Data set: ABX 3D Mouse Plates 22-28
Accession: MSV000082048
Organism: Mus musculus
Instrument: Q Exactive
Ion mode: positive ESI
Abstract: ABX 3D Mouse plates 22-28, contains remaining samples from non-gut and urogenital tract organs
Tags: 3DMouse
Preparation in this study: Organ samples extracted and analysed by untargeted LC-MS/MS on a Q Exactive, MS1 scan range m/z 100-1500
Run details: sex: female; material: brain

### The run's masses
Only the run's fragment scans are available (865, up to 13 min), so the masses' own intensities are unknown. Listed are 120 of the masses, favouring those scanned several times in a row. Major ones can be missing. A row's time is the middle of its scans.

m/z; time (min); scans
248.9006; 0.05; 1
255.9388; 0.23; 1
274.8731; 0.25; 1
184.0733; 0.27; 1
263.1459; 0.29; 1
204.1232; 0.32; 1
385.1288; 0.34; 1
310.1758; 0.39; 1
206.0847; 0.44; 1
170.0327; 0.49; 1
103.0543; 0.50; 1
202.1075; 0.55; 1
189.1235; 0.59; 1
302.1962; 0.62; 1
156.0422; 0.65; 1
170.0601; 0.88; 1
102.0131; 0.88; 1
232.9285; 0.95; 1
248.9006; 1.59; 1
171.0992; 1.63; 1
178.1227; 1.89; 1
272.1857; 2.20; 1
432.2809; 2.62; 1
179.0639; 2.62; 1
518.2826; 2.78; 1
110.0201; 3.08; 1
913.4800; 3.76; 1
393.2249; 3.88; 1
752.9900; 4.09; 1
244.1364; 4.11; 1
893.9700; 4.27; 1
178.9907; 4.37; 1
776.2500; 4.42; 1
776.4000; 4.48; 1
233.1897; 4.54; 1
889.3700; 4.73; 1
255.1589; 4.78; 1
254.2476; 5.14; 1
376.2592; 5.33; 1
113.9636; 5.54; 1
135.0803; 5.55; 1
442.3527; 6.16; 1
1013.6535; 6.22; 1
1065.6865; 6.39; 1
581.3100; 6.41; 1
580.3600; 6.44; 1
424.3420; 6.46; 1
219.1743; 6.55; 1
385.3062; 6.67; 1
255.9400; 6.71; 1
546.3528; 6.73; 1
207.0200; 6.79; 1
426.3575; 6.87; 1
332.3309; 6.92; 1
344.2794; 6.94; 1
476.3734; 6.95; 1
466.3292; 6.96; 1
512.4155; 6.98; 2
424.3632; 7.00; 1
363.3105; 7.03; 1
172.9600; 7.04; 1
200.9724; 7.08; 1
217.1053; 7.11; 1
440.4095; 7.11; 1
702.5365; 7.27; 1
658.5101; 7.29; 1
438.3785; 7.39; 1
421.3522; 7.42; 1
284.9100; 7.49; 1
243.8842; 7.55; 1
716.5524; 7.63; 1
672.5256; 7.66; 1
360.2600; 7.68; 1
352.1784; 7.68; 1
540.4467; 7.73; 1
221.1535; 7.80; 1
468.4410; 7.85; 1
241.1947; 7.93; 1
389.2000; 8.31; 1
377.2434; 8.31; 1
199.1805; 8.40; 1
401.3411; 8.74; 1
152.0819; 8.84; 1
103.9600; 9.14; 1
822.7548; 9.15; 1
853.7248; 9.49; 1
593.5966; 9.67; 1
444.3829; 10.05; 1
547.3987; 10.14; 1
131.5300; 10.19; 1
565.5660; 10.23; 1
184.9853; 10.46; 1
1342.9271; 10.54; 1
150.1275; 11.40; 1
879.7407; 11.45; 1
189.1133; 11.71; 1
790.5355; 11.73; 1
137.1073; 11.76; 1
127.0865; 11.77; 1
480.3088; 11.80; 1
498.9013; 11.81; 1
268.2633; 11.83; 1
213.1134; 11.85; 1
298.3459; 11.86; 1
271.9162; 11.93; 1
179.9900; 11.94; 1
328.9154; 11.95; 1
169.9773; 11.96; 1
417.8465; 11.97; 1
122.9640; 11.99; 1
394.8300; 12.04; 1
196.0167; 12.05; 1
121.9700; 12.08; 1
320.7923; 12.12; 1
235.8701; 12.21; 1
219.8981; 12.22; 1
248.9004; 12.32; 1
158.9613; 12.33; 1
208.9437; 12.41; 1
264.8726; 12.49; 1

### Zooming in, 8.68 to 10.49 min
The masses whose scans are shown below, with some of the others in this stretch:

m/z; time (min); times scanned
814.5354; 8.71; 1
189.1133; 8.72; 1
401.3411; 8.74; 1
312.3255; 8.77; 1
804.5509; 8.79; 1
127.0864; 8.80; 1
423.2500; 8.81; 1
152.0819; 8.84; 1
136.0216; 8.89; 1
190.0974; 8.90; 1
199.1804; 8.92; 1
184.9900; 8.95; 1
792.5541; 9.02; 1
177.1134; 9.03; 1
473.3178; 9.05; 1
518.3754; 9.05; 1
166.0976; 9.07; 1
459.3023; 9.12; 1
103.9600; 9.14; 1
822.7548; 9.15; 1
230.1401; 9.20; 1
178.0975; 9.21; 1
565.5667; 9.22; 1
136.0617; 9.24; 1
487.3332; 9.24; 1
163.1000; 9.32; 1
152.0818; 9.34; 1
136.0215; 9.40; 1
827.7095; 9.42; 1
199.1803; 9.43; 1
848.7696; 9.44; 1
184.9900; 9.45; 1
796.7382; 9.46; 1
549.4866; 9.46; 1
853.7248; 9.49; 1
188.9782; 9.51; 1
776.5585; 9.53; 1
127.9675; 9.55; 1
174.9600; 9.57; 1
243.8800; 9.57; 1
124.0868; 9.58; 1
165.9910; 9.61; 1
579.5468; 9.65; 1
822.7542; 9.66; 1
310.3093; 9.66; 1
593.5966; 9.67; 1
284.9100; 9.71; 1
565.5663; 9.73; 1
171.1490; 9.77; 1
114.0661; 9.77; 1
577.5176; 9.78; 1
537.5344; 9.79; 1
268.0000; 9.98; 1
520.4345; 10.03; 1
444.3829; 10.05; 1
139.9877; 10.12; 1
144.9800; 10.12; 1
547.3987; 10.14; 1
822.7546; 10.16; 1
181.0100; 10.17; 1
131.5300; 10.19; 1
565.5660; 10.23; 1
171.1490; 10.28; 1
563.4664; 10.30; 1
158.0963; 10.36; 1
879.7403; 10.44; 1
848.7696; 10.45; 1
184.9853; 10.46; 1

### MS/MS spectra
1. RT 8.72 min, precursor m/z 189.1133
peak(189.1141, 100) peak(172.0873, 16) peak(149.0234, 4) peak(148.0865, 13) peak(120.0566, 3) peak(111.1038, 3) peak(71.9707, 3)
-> Composition C10H13N4+; not identified further. Confidence 1.00.
Peak assignments:
120.0566: C6H6N3+ (C4H7N lost)
148.0865: C8H10N3+ (C2H3N lost)
172.0873: C10H10N3+ (NH3 lost)
189.1141: precursor

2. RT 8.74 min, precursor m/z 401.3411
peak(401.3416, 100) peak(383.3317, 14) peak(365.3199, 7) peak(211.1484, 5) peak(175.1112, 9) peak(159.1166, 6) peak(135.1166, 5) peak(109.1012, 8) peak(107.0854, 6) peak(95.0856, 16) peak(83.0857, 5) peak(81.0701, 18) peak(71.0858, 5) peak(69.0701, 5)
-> [M+H]+ of C27H44O2. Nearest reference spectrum 7-Oxocholesterol, CC(C)CCCC(C)C1CCC2C3C(=O)C=C4CC(O)CCC4(C)C3CCC12C; the fit is partial, so an isomer is as likely. Belongs to Lipids and lipid-like molecules / Steroids and steroid derivatives.
Peak assignments:
69.0701: C5H9+
81.0701: C6H9+
83.0857: C6H11+
95.0856: C7H11+
107.0854: C8H11+
109.1012: C8H13+
135.1166: C10H15+
159.1166: C12H15+
175.1112: C12H15O+
211.1484: C16H19+
365.3199: C27H41+ (2 H2O lost)
383.3317: C27H43O+ (H2O lost)
401.3416: precursor

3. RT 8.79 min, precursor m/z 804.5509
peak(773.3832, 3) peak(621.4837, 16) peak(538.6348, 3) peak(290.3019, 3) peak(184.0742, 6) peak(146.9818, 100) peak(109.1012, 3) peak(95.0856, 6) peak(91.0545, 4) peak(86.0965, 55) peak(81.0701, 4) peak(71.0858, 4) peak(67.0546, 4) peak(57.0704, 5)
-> Ion C44H80NNaO8P+, likely [M+Na]+ of C44H80NO8P; structure open. Confidence 0.92. Likely class: Glycerophospholipids.
Peak assignments:
57.0704: C4H9+
67.0546: C5H7+
71.0858: C5H11+
86.0965: C5H12N+
91.0545: C7H7+
95.0856: C7H11+
146.9818: C2H5NaO4P+

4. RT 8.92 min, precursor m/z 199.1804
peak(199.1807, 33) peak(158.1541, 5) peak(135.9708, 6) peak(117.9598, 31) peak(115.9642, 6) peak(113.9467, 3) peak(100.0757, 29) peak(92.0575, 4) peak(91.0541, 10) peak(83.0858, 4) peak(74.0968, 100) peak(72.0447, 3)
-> Ion C11H23N2O+, likely [M+H]+ of C11H22N2O; structure open. Confidence 0.95. Likely class: Organic carbonic acids and derivatives.
Ranked candidates for C11H22N2O [M+H]+:
38% 3-cyclohexyl-1,1-diethylurea, CCN(CC)C(=O)NC1CCCCC1
62% other
Peak assignments:
74.0968: C4H12N+
83.0858: C6H11+
91.0541: C7H7+
100.0757: C5H10NO+ (C6H13N lost)
158.1541: C9H20NO+ (C2H3N lost)
199.1807: precursor

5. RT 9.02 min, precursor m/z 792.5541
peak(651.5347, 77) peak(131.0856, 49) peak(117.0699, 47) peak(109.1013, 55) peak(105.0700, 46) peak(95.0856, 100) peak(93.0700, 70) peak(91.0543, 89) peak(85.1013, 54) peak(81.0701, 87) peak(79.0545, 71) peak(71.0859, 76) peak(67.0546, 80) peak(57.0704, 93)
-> [M+H]+ of PE 40:6, C45H78NO8P (rule-based lipid annotation).
Peak assignments:
57.0704: C4H9+
67.0546: C5H7+
71.0859: C5H11+
79.0545: C6H7+
81.0701: C6H9+
85.1013: C6H13+
91.0543: C7H7+
93.0700: C7H9+
95.0856: C7H11+
105.0700: C8H9+
109.1013: C8H13+
117.0699: C9H9+
131.0856: C10H11+
651.5347: C43H71O4+

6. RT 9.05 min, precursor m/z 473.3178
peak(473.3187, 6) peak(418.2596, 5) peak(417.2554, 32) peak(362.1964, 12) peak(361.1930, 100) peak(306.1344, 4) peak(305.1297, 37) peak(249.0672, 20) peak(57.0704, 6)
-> Ion C29H46O3P+, likely [M+H]+ of C29H45O3P; structure open. Confidence 0.94. Likely class: Benzene and substituted derivatives.
Ranked candidates for C29H45O3P [M+H]+:
25% CC(C)(C)c1ccc(OP(C)(=O)Oc2ccc(C(C)(C)C)cc2C(C)(C)C)c(C(C)(C)C)c1
14% bis(2,4-ditert-butylphenyl) methyl phosphite, COP(Oc1ccc(C(C)(C)C)cc1C(C)(C)C)Oc1ccc(C(C)(C)C)cc1C(C)(C)C
11% Cc1cc(C(C)(C)C)c(OP(O)Oc2ccc(C(C)(C)C)cc2C(C)(C)C)c(C(C)(C)C)c1
50% other
Peak assignments:
57.0704: C4H9+
249.0672: C13H14O3P+
305.1297: C17H22O3P+
361.1930: C21H30O3P+
417.2554: C25H38O3P+ (C4H8 lost)
473.3187: precursor

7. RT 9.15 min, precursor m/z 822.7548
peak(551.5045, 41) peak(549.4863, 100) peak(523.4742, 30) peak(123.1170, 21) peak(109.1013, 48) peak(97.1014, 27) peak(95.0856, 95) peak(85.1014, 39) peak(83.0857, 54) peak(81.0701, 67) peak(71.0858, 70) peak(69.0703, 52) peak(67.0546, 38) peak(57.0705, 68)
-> [M+NH4]+ of TG 48:1, C51H96O6 (rule-based lipid annotation). Sum composition; the individual chains are not resolved.
Peak assignments:
57.0705: C4H9+
67.0546: C5H7+
69.0703: C5H9+
71.0858: C5H11+
81.0701: C6H9+
83.0857: C6H11+
85.1014: C6H13+
95.0856: C7H11+
97.1014: C7H13+
109.1013: C8H13+
123.1170: C9H15+
523.4742: C33H63O4+
549.4863: C35H65O4+
551.5045: C35H67O4+

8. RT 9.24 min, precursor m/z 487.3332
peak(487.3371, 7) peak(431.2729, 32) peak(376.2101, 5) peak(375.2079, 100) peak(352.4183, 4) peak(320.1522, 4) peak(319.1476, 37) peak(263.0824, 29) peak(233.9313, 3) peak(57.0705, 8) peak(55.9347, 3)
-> Ion C30H48O3P+, likely [M+H]+ of C30H47O3P; structure open. Confidence 0.98. Likely class: Benzene and substituted derivatives.
Ranked candidates for C30H47O3P [M+H]+:
8% CCP(=O)(Oc1ccc(C(C)(C)C)cc1C(C)(C)C)Oc1ccc(C(C)(C)C)cc1C(C)(C)C (in silico)
6% bis(2,4-ditert-butyl-6-methylphenyl) hydrogen phosphite, Cc1cc(C(C)(C)C)cc(C(C)(C)C)c1OP(O)Oc1c(C)cc(C(C)(C)C)cc1C(C)(C)C
4% bis(2,4-ditert-butylphenyl) ethyl phosphite, CCOP(Oc1ccc(C(C)(C)C)cc1C(C)(C)C)Oc1ccc(C(C)(C)C)cc1C(C)(C)C
4% bis(2,6-ditert-butyl-4-methylphenyl) hydrogen phosphite, Cc1cc(C(C)(C)C)c(OP(O)Oc2c(C(C)(C)C)cc(C)cc2C(C)(C)C)c(C(C)(C)C)c1
78% other
Peak assignments:
57.0705: C4H9+
263.0824: C14H16O3P+
375.2079: C22H32O3P+
431.2729: C26H40O3P+ (C4H8 lost)
487.3371: precursor

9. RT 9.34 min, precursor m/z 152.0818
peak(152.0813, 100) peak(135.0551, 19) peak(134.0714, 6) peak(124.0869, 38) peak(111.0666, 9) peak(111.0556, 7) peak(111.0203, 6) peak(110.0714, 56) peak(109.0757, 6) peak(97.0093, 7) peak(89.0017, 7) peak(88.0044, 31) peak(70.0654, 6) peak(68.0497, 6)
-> Composition C7H10N3O+; not identified further. Confidence 1.00.
Peak assignments:
68.0497: C4H6N+ (C3H4N2O lost)
70.0654: C4H8N+ (C3H2N2O lost)
109.0757: C6H9N2+ (HNCO lost)
110.0714: C5H8N3+ (C2H2O lost)
111.0556: C5H7N2O+ (C2H3N lost)
124.0869: C6H10N3+ (CO lost)
134.0714: C7H8N3+ (H2O lost)
135.0551: C7H7N2O+ (NH3 lost)
152.0813: precursor

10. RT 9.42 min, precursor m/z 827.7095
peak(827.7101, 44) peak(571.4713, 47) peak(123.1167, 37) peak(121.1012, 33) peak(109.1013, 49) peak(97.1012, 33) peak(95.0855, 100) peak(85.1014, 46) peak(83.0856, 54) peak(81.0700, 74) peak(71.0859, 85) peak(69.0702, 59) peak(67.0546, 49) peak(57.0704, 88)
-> Ion C51H96NaO6+, likely [M+Na]+ of C51H96O6; structure open. Confidence 0.91. Likely class: Glycerolipids.
Peak assignments:
57.0704: C4H9+
67.0546: C5H7+
69.0702: C5H9+
71.0859: C5H11+
81.0700: C6H9+
83.0856: C6H11+
85.1014: C6H13+
95.0855: C7H11+
97.1012: C7H13+
109.1013: C8H13+
121.1012: C9H13+
123.1167: C9H15+
571.4713: C35H64NaO4+
827.7101: precursor

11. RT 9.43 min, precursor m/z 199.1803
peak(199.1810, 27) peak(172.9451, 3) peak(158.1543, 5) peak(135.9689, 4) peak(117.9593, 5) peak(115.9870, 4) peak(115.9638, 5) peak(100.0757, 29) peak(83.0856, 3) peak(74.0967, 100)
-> Ion C11H23N2O+, likely [M+H]+ of C11H22N2O; structure open. Confidence 0.98. Likely class: Organic carbonic acids and derivatives.
Ranked candidates for C11H22N2O [M+H]+:
35% 3-cyclohexyl-1,1-diethylurea, CCN(CC)C(=O)NC1CCCCC1
65% other
Peak assignments:
74.0967: C4H12N+
100.0757: C5H10NO+ (C6H13N lost)
158.1543: C9H20NO+ (C2H3N lost)
199.1810: precursor

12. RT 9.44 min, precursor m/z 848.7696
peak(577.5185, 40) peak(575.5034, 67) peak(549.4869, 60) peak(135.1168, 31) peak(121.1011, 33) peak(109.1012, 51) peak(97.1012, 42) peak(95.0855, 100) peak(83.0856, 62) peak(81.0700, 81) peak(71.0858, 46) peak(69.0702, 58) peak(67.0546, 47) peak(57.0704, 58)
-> triacylglycerol; TG 50:2; C53H98O6; [M+NH4]+. Sum composition; the individual chains are not resolved.
Peak assignments:
57.0704: C4H9+
67.0546: C5H7+
69.0702: C5H9+
71.0858: C5H11+
81.0700: C6H9+
83.0856: C6H11+
95.0855: C7H11+
97.1012: C7H13+
109.1012: C8H13+
121.1011: C9H13+
135.1168: C10H15+
549.4869: C35H65O4+
575.5034: C37H67O4+
577.5185: C37H69O4+

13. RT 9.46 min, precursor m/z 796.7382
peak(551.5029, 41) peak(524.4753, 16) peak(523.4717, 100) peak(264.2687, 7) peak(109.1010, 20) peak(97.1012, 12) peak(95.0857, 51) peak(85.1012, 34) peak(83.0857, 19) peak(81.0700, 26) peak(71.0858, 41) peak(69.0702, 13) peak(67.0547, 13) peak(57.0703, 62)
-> [M+NH4]+ of TG 46:0, C49H94O6 (rule-based lipid annotation). Only the total of carbons and double bonds is known.
Peak assignments:
57.0703: C4H9+
67.0547: C5H7+
69.0702: C5H9+
71.0858: C5H11+
81.0700: C6H9+
83.0857: C6H11+
85.1012: C6H13+
95.0857: C7H11+
97.1012: C7H13+
109.1010: C8H13+
264.2687: C18H34N+
523.4717: C33H63O4+
551.5029: C35H67O4+

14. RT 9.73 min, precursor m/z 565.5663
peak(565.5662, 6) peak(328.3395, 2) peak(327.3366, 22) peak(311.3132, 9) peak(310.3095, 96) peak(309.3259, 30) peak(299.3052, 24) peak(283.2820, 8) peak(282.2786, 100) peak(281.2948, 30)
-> Likely N-[2-(hexadecanoylamino)ethyl]octadecanamide, CCCCCCCCCCCCCCCCCC(=O)NCCNC(=O)CCCCCCCCCCCCCCC or a close isomer (C36H72N2O2, [M+H]+). Confidence 0.73. Likely class: Fatty Acyls.
Peak assignments:
281.2948: C18H37N2+
282.2786: C18H36NO+
299.3052: C18H39N2O+
309.3259: C20H41N2+
310.3095: C20H40NO+
327.3366: C20H43N2O+
565.5662: precursor

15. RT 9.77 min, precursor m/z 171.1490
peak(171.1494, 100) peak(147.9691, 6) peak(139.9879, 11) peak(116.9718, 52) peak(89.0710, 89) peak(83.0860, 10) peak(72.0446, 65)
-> Tentatively 3-Cyclohexyl-1,1-dimethylurea, CN(C)C(=O)NC1CCCCC1 (C9H18N2O, [M+H]+). Confidence 0.57.
Ranked candidates for C9H18N2O [M+H]+:
57% 3-Cyclohexyl-1,1-dimethylurea, CN(C)C(=O)NC1CCCCC1
43% other
Peak assignments:
72.0446: C3H6NO+ (C6H13N lost)
83.0860: C6H11+ (C3H8N2O lost)
89.0710: C3H9N2O+ (C6H10 lost)
171.1494: precursor

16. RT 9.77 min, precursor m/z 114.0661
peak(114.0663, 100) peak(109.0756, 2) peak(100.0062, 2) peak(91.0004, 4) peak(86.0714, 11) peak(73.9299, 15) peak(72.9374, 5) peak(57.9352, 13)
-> Tentative composition C4H8N3O+.

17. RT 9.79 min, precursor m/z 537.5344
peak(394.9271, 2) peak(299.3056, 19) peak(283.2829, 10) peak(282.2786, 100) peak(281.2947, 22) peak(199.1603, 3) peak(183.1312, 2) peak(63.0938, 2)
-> Tentatively N-[2-(hexadecanoylamino)ethyl]hexadecanamide, CCCCCCCCCCCCCCCC(=O)NCCNC(=O)CCCCCCCCCCCCCCC or a related isomer (C34H68N2O2, [M+H]+). Confidence 0.68. Likely class: Fatty Acyls.
Peak assignments:
281.2947: C18H37N2+
282.2786: C18H36NO+
299.3056: C18H39N2O+

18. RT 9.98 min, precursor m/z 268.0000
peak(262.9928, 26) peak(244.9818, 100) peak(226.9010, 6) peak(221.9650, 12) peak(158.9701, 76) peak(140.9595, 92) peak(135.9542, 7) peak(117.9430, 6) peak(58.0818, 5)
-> Reads as inorganic or metal-containing ion. Confidence 0.80.

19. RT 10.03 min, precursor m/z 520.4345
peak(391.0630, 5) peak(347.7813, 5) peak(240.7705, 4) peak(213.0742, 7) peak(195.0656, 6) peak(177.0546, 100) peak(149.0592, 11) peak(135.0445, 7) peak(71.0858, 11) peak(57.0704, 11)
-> Ion C32H58NO4+, likely [M+NH4]+ of C32H54O4; structure open. Confidence 0.97.
Peak assignments:
57.0704: C4H9+
71.0858: C5H11+
135.0445: C8H7O2+
149.0592: C9H9O2+
177.0546: C10H9O3+
195.0656: C10H11O4+

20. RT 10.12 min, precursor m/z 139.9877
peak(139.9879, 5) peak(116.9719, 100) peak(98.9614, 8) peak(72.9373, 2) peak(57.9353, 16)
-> Reads as inorganic or metal-containing ion. Confidence 0.80.

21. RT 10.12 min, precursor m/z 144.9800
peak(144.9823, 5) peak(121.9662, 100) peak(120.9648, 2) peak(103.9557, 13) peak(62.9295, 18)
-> Reads as inorganic or metal-containing ion. This scan alone may not settle the call. Confidence 0.78.

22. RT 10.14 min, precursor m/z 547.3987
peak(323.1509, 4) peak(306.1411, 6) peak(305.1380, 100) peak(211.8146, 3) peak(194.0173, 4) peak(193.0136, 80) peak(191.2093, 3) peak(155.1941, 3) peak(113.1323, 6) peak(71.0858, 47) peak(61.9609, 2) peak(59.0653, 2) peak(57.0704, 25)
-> Ion C33H55O6+, likely [M+H]+ of C33H54O6; structure open. Confidence 1.00. Likely class: Benzene and substituted derivatives.
Peak assignments:
57.0704: C4H9+
71.0858: C5H11+
113.1323: C8H17+
193.0136: C9H5O5+
305.1380: C17H21O5+

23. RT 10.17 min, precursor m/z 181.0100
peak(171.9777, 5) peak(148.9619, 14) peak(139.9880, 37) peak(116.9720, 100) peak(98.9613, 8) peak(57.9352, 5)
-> Reads as inorganic or metal-containing ion. Confidence 0.80.

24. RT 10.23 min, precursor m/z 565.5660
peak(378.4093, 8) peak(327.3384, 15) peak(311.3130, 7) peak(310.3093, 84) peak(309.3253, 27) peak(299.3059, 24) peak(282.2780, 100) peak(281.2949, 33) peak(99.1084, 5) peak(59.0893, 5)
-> Composition C36H73N2O2+; not identified further.

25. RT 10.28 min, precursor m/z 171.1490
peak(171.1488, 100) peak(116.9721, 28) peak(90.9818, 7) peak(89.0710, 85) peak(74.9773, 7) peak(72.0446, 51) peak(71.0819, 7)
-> Tentatively 3-Cyclohexyl-1,1-dimethylurea, CN(C)C(=O)NC1CCCCC1 (C9H18N2O, [M+H]+). Confidence 0.56.
Ranked candidates for C9H18N2O [M+H]+:
56% 3-Cyclohexyl-1,1-dimethylurea, CN(C)C(=O)NC1CCCCC1
44% other
Peak assignments:
72.0446: C3H6NO+ (C6H13N lost)
89.0710: C3H9N2O+ (C6H10 lost)
171.1488: precursor

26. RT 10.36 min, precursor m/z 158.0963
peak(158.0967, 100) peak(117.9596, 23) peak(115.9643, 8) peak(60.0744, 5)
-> Reads as inorganic or metal-containing ion. This scan alone may not settle the call. Confidence 0.78.

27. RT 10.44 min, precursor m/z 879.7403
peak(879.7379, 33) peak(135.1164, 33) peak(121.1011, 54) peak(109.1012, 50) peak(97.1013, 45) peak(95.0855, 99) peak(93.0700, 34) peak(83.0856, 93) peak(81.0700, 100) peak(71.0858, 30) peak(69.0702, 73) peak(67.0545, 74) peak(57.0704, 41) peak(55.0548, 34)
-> Ion C55H100NaO6+, likely [M+Na]+ of C55H100O6; structure open. Confidence 0.89. Likely class: Glycerolipids.
Peak assignments:
55.0548: C4H7+
57.0704: C4H9+
67.0545: C5H7+
69.0702: C5H9+
71.0858: C5H11+
81.0700: C6H9+
83.0856: C6H11+
93.0700: C7H9+
95.0855: C7H11+
97.1013: C7H13+
109.1012: C8H13+
121.1011: C9H13+
135.1164: C10H15+
879.7379: precursor

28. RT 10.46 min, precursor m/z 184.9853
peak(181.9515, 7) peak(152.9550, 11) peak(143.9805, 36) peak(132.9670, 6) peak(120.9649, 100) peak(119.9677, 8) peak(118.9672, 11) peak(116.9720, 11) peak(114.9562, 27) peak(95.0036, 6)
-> Reads as inorganic or metal-containing ion. Confidence 0.80.

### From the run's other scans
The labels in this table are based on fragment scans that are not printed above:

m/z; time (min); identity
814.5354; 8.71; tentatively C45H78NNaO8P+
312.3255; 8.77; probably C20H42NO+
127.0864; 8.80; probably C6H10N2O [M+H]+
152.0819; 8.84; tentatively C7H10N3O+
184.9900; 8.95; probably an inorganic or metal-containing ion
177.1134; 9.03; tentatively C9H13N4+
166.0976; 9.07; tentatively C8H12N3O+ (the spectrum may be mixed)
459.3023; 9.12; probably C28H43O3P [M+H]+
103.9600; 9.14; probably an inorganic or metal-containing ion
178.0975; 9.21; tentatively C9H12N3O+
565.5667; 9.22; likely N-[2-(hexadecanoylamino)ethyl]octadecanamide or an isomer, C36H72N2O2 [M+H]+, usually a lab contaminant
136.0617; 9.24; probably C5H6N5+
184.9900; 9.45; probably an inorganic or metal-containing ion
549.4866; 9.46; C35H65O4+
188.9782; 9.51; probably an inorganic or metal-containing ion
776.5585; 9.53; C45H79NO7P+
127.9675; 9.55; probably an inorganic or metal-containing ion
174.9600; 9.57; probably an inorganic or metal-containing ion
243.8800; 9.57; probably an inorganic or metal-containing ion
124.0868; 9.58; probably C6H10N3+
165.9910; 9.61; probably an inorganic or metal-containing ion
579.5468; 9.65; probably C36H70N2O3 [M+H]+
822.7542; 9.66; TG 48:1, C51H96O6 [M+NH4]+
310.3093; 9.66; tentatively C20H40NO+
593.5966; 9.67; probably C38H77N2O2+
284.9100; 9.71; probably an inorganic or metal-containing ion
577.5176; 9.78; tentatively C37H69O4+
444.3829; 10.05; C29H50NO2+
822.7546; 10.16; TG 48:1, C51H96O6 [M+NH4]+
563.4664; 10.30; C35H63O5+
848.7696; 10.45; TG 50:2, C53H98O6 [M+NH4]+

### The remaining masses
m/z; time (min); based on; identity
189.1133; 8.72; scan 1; C10H13N4+
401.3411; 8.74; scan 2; tentatively 7-Oxocholesterol or an isomer, C27H44O2 [M+H]+
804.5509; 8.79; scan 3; probably C44H80NO8P [M+Na]+
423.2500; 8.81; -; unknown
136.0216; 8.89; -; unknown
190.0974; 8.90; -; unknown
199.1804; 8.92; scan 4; probably C11H22N2O [M+H]+
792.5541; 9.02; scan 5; PE 40:6, C45H78NO8P [M+H]+
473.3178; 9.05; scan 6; probably C29H45O3P [M+H]+
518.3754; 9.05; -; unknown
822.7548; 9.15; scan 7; TG 48:1, C51H96O6 [M+NH4]+
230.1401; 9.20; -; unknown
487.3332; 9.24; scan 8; probably C30H47O3P [M+H]+
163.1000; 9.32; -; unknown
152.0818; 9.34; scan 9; C7H10N3O+
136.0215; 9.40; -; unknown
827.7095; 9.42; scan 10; probably C51H96O6 [M+Na]+
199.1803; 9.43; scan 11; probably C11H22N2O [M+H]+
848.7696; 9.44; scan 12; TG 50:2, C53H98O6 [M+NH4]+
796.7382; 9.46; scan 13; TG 46:0, C49H94O6 [M+NH4]+
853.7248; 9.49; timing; probably [M+Na]+ of the molecule that gives 848.7696 (TG 50:2)
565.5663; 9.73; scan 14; likely N-[2-(hexadecanoylamino)ethyl]octadecanamide or an isomer, C36H72N2O2 [M+H]+, usually a lab contaminant
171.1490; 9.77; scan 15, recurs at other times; tentatively 3-Cyclohexyl-1,1-dimethylurea, C9H18N2O [M+H]+ (perhaps background, or a peak's tail)
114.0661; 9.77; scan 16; tentatively C4H8N3O+
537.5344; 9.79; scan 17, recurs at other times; tentatively N-[2-(hexadecanoylamino)ethyl]hexadecanamide or an isomer, C34H68N2O2 [M+H]+, usually a lab contaminant (perhaps background, or a peak's tail)
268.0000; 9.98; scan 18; probably an inorganic or metal-containing ion
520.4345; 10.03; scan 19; probably C32H54O4 [M+NH4]+
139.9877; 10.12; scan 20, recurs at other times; probably an inorganic or metal-containing ion (perhaps background, or a peak's tail)
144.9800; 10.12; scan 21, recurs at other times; probably an inorganic or metal-containing ion (perhaps background, or a peak's tail)
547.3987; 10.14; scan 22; probably C33H54O6 [M+H]+
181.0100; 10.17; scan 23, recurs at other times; probably an inorganic or metal-containing ion (perhaps background, or a peak's tail)
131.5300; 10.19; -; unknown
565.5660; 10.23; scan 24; probably C36H73N2O2+
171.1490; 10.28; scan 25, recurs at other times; tentatively 3-Cyclohexyl-1,1-dimethylurea, C9H18N2O [M+H]+ (perhaps background, or a peak's tail)
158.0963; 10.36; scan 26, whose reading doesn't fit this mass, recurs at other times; unknown (perhaps background, or a peak's tail)
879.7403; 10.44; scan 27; probably C55H100O6 [M+Na]+
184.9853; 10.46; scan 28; probably an inorganic or metal-containing ion

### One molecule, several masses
- At 9.44 min, 2 masses probably come from one molecule, TG 50:2 (C53H98O6): 848.7696 [M+NH4]+ and 853.7248 [M+Na]+.